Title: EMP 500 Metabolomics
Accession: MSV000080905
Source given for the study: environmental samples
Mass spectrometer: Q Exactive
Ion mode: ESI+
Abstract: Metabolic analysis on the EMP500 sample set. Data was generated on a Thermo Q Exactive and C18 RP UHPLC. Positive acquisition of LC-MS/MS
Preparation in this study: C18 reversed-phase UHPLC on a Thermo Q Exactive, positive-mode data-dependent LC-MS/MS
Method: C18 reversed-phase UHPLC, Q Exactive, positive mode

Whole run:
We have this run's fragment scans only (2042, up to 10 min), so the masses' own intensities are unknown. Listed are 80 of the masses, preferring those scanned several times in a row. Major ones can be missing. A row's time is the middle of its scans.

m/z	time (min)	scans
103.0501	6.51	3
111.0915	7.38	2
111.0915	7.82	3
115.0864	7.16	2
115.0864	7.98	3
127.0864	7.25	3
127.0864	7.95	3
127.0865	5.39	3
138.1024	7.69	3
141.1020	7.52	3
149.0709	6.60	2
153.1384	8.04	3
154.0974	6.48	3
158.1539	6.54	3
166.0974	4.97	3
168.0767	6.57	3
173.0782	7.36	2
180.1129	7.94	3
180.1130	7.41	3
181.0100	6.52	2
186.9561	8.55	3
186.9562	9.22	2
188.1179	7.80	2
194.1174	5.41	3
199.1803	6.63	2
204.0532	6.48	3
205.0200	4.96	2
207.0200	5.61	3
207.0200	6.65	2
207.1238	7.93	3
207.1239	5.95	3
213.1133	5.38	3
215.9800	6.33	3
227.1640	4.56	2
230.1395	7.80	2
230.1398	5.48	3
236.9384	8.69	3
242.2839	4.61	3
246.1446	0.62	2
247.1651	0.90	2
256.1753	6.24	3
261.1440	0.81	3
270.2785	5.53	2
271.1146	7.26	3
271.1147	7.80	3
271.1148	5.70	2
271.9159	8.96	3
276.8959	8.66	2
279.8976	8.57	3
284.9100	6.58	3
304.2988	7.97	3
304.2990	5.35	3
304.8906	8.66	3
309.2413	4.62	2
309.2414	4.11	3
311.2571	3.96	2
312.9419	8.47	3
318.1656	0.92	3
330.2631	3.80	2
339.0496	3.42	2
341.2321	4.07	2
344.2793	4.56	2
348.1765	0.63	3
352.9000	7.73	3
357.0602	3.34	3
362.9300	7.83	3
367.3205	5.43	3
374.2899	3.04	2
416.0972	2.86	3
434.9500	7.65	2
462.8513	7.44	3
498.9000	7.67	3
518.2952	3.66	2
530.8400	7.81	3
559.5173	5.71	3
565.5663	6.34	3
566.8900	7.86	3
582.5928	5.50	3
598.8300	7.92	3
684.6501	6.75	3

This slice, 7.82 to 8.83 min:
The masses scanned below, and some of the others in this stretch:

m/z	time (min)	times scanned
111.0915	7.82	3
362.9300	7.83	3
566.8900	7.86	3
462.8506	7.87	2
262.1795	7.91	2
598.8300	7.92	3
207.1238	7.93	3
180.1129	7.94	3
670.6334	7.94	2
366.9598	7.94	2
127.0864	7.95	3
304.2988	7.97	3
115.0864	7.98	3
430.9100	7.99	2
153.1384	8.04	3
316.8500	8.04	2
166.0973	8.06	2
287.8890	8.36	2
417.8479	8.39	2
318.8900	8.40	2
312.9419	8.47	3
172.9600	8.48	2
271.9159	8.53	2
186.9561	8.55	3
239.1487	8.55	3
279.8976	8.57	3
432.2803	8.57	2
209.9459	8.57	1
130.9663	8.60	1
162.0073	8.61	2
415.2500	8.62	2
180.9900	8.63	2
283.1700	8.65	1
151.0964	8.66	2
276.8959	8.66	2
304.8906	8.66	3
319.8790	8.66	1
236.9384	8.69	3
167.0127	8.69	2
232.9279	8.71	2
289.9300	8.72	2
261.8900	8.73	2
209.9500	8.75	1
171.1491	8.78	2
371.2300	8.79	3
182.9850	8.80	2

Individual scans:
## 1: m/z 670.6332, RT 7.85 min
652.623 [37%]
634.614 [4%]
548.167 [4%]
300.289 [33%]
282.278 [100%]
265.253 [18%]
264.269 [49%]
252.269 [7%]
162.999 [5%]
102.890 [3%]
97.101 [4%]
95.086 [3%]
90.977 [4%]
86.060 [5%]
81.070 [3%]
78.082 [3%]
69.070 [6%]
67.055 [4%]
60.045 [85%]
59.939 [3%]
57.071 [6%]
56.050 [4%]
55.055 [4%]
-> Ion C41H84NO5+, likely [M+H]+ of C41H83NO5; structure open. (p = 0.94). Likely class: Sphingolipids.
Peaks: 652.623 C41H82NO4+; 634.614 C41H80NO3+; 300.289 C18H38NO2+; 282.278 C18H36NO+; 265.253 C18H33O+; 264.269 C18H34N+; 252.269 C17H34N+; 97.101 C7H13+; 86.060 C4H8NO+; 69.070 C5H9+; 60.045 C2H6NO+; 57.071 C4H9+; 56.050 C3H6N+

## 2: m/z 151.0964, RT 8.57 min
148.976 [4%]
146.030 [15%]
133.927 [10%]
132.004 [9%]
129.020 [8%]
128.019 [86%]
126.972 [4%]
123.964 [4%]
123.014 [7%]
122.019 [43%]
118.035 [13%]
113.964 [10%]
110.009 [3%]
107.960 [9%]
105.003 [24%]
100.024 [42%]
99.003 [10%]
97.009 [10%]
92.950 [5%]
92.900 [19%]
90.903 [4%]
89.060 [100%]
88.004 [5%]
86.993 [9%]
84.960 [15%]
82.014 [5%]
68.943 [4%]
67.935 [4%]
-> Tentatively Triethylene glycol, OCCOCCOCCO or a related isomer (C6H14O4, [M+H]+). Some main peaks are unassigned, so the spectrum may be mixed.

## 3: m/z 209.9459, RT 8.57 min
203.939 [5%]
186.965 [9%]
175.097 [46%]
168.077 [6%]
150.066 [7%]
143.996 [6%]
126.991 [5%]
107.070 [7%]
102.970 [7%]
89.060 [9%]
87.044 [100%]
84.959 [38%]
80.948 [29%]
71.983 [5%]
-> Likely inorganic or metal-containing ion. A better scan would help confirm this. (p = 0.78)

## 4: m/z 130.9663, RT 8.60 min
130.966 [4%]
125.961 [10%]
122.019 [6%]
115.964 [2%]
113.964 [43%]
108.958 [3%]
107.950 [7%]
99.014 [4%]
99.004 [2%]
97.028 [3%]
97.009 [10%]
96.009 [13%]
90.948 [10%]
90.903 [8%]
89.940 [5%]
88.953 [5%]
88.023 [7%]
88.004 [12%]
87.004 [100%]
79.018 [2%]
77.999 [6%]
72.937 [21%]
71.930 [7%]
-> Probably not a sample metabolite as such: iron adduct ion, FeC2H5NO2+. (p = 0.97)

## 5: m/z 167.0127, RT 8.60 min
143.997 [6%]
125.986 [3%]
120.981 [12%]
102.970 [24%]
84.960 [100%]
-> Likely inorganic or metal-containing ion. (p = 0.80)

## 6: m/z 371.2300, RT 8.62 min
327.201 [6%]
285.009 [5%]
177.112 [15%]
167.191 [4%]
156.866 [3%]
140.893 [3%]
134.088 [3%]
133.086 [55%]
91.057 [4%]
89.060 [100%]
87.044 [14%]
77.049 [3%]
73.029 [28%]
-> Likely Octaethylene glycol, OCCOCCOCCOCCOCCOCCOCCOCCO or a close isomer (C16H34O9, [M+H]+). (p = 0.77).
Chance of each structure for C16H34O9 [M+H]+: Octaethylene glycol, OCCOCCOCCOCCOCCOCCOCCOCCO 33%; something else 67%
Peaks: 327.201 C14H31O8+; 177.112 C8H17O4+; 133.086 C6H13O3+; 89.060 C4H9O2+; 87.044 C4H7O2+; 73.029 C3H5O2+

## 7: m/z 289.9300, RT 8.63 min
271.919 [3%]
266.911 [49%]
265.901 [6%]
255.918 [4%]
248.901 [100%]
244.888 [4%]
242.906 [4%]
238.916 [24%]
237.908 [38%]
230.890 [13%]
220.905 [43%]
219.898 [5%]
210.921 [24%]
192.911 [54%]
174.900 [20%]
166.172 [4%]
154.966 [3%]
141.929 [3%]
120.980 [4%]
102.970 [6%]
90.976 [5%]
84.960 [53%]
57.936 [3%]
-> Likely inorganic or metal-containing ion. (p = 0.80)

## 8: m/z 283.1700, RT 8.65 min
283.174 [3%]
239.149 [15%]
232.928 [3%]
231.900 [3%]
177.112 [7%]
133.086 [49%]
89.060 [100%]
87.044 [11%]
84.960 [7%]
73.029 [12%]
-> Small ions: 89.060 C4H9O2+, 87.044 C4H7O2+, 73.029 C3H5O2+. Possible markers: 89.060 (polyethylene glycol unit).

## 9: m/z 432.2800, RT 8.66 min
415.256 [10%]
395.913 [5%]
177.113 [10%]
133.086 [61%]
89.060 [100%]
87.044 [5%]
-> [M+NH4]+ of C18H38O10, probably Nonaethylene glycol, OCCOCCOCCOCCOCCOCCOCCOCCOCCO. (p = 0.88). Likely class: Organooxygen compounds.
Chance of each structure for C18H38O10 [M+NH4]+: Nonaethylene glycol, OCCOCCOCCOCCOCCOCCOCCOCCOCCO 88%; something else 12%
Peaks: 415.256 C18H39O10+; 177.113 C8H17O4+ (piece *CCOCCOCCOCCO); 133.086 C6H13O3+ (piece *CCOCCOCCO); 89.060 C4H9O2+ (piece *CCOCCO); 87.044 C4H7O2+

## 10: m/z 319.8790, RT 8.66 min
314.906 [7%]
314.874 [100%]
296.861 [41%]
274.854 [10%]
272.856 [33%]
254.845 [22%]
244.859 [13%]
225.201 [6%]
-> Likely inorganic or metal-containing ion. (p = 0.80)

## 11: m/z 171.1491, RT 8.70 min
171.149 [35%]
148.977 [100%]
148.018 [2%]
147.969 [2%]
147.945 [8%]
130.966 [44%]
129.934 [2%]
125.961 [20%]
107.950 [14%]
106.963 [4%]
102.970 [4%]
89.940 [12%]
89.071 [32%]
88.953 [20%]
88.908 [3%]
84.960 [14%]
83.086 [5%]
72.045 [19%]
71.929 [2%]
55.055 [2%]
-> Ion formula probably C9H19N2O+. Some main peaks are unassigned, so the spectrum may be mixed.

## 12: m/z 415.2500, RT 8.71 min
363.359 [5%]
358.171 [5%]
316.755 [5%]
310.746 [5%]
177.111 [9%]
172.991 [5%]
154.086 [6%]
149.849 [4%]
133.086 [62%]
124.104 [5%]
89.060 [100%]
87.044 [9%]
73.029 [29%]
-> Tentatively Nonaethylene glycol, OCCOCCOCCOCCOCCOCCOCCOCCOCCO (C18H38O10, [M+H]+). A better scan would help confirm this. (p = 0.65).
Chance of each structure for C18H38O10 [M+H]+: Nonaethylene glycol, OCCOCCOCCOCCOCCOCCOCCOCCOCCO 65%; something else 35%
Peaks: 177.111 C8H17O4+; 133.086 C6H13O3+; 89.060 C4H9O2+; 87.044 C4H7O2+; 73.029 C3H5O2+

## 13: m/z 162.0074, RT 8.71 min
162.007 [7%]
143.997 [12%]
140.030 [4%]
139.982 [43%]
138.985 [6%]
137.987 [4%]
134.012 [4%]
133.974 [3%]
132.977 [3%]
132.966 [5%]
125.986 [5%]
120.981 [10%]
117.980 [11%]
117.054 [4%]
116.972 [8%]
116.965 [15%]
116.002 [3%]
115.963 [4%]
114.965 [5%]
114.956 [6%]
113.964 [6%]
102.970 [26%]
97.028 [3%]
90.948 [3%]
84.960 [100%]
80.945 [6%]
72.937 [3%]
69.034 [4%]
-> Likely inorganic or metal-containing ion. (p = 0.80)

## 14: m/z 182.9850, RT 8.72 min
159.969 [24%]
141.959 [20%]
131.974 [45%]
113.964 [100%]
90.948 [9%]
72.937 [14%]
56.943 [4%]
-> Likely inorganic or metal-containing ion. (p = 0.80)

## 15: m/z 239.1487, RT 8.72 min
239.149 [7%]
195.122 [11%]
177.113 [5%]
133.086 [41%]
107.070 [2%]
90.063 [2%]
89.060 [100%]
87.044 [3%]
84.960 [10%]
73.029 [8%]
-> Likely pentaethylene glycol, OCCOCCOCCOCCOCCO or a close isomer (C10H22O6, [M+H]+). (p = 0.82). Likely class: Organooxygen compounds.
Chance of each structure for C10H22O6 [M+H]+: pentaethylene glycol, OCCOCCOCCOCCOCCO 42%; something else 58%
Peaks: 239.149 C10H23O6+ (precursor); 195.122 C8H19O5+; 177.113 C8H17O4+; 133.086 C6H13O3+; 89.060 C4H9O2+; 73.029 C3H5O2+

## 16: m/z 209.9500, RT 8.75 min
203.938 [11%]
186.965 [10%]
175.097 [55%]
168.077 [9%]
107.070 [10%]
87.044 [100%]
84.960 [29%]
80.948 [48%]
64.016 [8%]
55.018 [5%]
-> Unassigned.

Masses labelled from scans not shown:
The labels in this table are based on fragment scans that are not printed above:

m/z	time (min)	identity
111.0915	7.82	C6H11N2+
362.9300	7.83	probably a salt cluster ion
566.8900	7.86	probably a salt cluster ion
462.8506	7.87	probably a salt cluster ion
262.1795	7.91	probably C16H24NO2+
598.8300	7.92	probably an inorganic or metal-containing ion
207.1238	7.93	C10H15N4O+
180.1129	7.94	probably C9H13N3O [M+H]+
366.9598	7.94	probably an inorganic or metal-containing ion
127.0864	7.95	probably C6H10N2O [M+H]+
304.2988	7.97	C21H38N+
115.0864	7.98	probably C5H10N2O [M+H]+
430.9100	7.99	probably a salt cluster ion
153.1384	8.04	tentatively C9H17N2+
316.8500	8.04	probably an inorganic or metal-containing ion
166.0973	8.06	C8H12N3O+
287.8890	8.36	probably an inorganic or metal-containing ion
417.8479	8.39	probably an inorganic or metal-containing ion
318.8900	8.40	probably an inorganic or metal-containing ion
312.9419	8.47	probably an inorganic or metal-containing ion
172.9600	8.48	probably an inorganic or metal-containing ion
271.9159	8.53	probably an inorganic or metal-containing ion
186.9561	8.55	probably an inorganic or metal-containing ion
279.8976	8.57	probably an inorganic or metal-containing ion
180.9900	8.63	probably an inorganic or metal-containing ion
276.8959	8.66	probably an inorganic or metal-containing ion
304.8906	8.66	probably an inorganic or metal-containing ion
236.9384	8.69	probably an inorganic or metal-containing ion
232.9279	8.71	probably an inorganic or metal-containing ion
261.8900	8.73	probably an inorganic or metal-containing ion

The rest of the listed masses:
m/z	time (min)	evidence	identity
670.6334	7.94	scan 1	probably C41H83NO5 [M+H]+
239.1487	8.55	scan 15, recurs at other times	likely pentaethylene glycol or an isomer, C10H22O6 [M+H]+, usually a lab contaminant (perhaps background, or a peak's tail)
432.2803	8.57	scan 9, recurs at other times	likely Nonaethylene glycol, C18H38O10 [M+NH4]+, usually a lab contaminant (perhaps background, or a peak's tail)
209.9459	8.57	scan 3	probably an inorganic or metal-containing ion
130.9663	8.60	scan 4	probably an iron adduct ion
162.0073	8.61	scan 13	probably an inorganic or metal-containing ion
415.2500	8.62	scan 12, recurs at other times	tentatively Nonaethylene glycol, C18H38O10 [M+H]+, usually a lab contaminant (perhaps background, or a peak's tail)
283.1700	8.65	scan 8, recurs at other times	no label (perhaps background, or a peak's tail)
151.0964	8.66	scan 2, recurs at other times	tentatively Triethylene glycol or an isomer, C6H14O4 [M+H]+ (the spectrum may be mixed), usually a lab contaminant (perhaps background, or a peak's tail)
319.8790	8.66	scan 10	probably an inorganic or metal-containing ion
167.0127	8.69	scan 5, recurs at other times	probably an inorganic or metal-containing ion (perhaps background, or a peak's tail)
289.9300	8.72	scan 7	probably an inorganic or metal-containing ion
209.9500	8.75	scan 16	no label
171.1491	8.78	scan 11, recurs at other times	tentatively C9H19N2O+ (the spectrum may be mixed) (perhaps background, or a peak's tail)
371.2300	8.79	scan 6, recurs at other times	likely Octaethylene glycol or an isomer, C16H34O9 [M+H]+, usually a lab contaminant (perhaps background, or a peak's tail)
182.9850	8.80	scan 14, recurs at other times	probably an inorganic or metal-containing ion (perhaps background, or a peak's tail)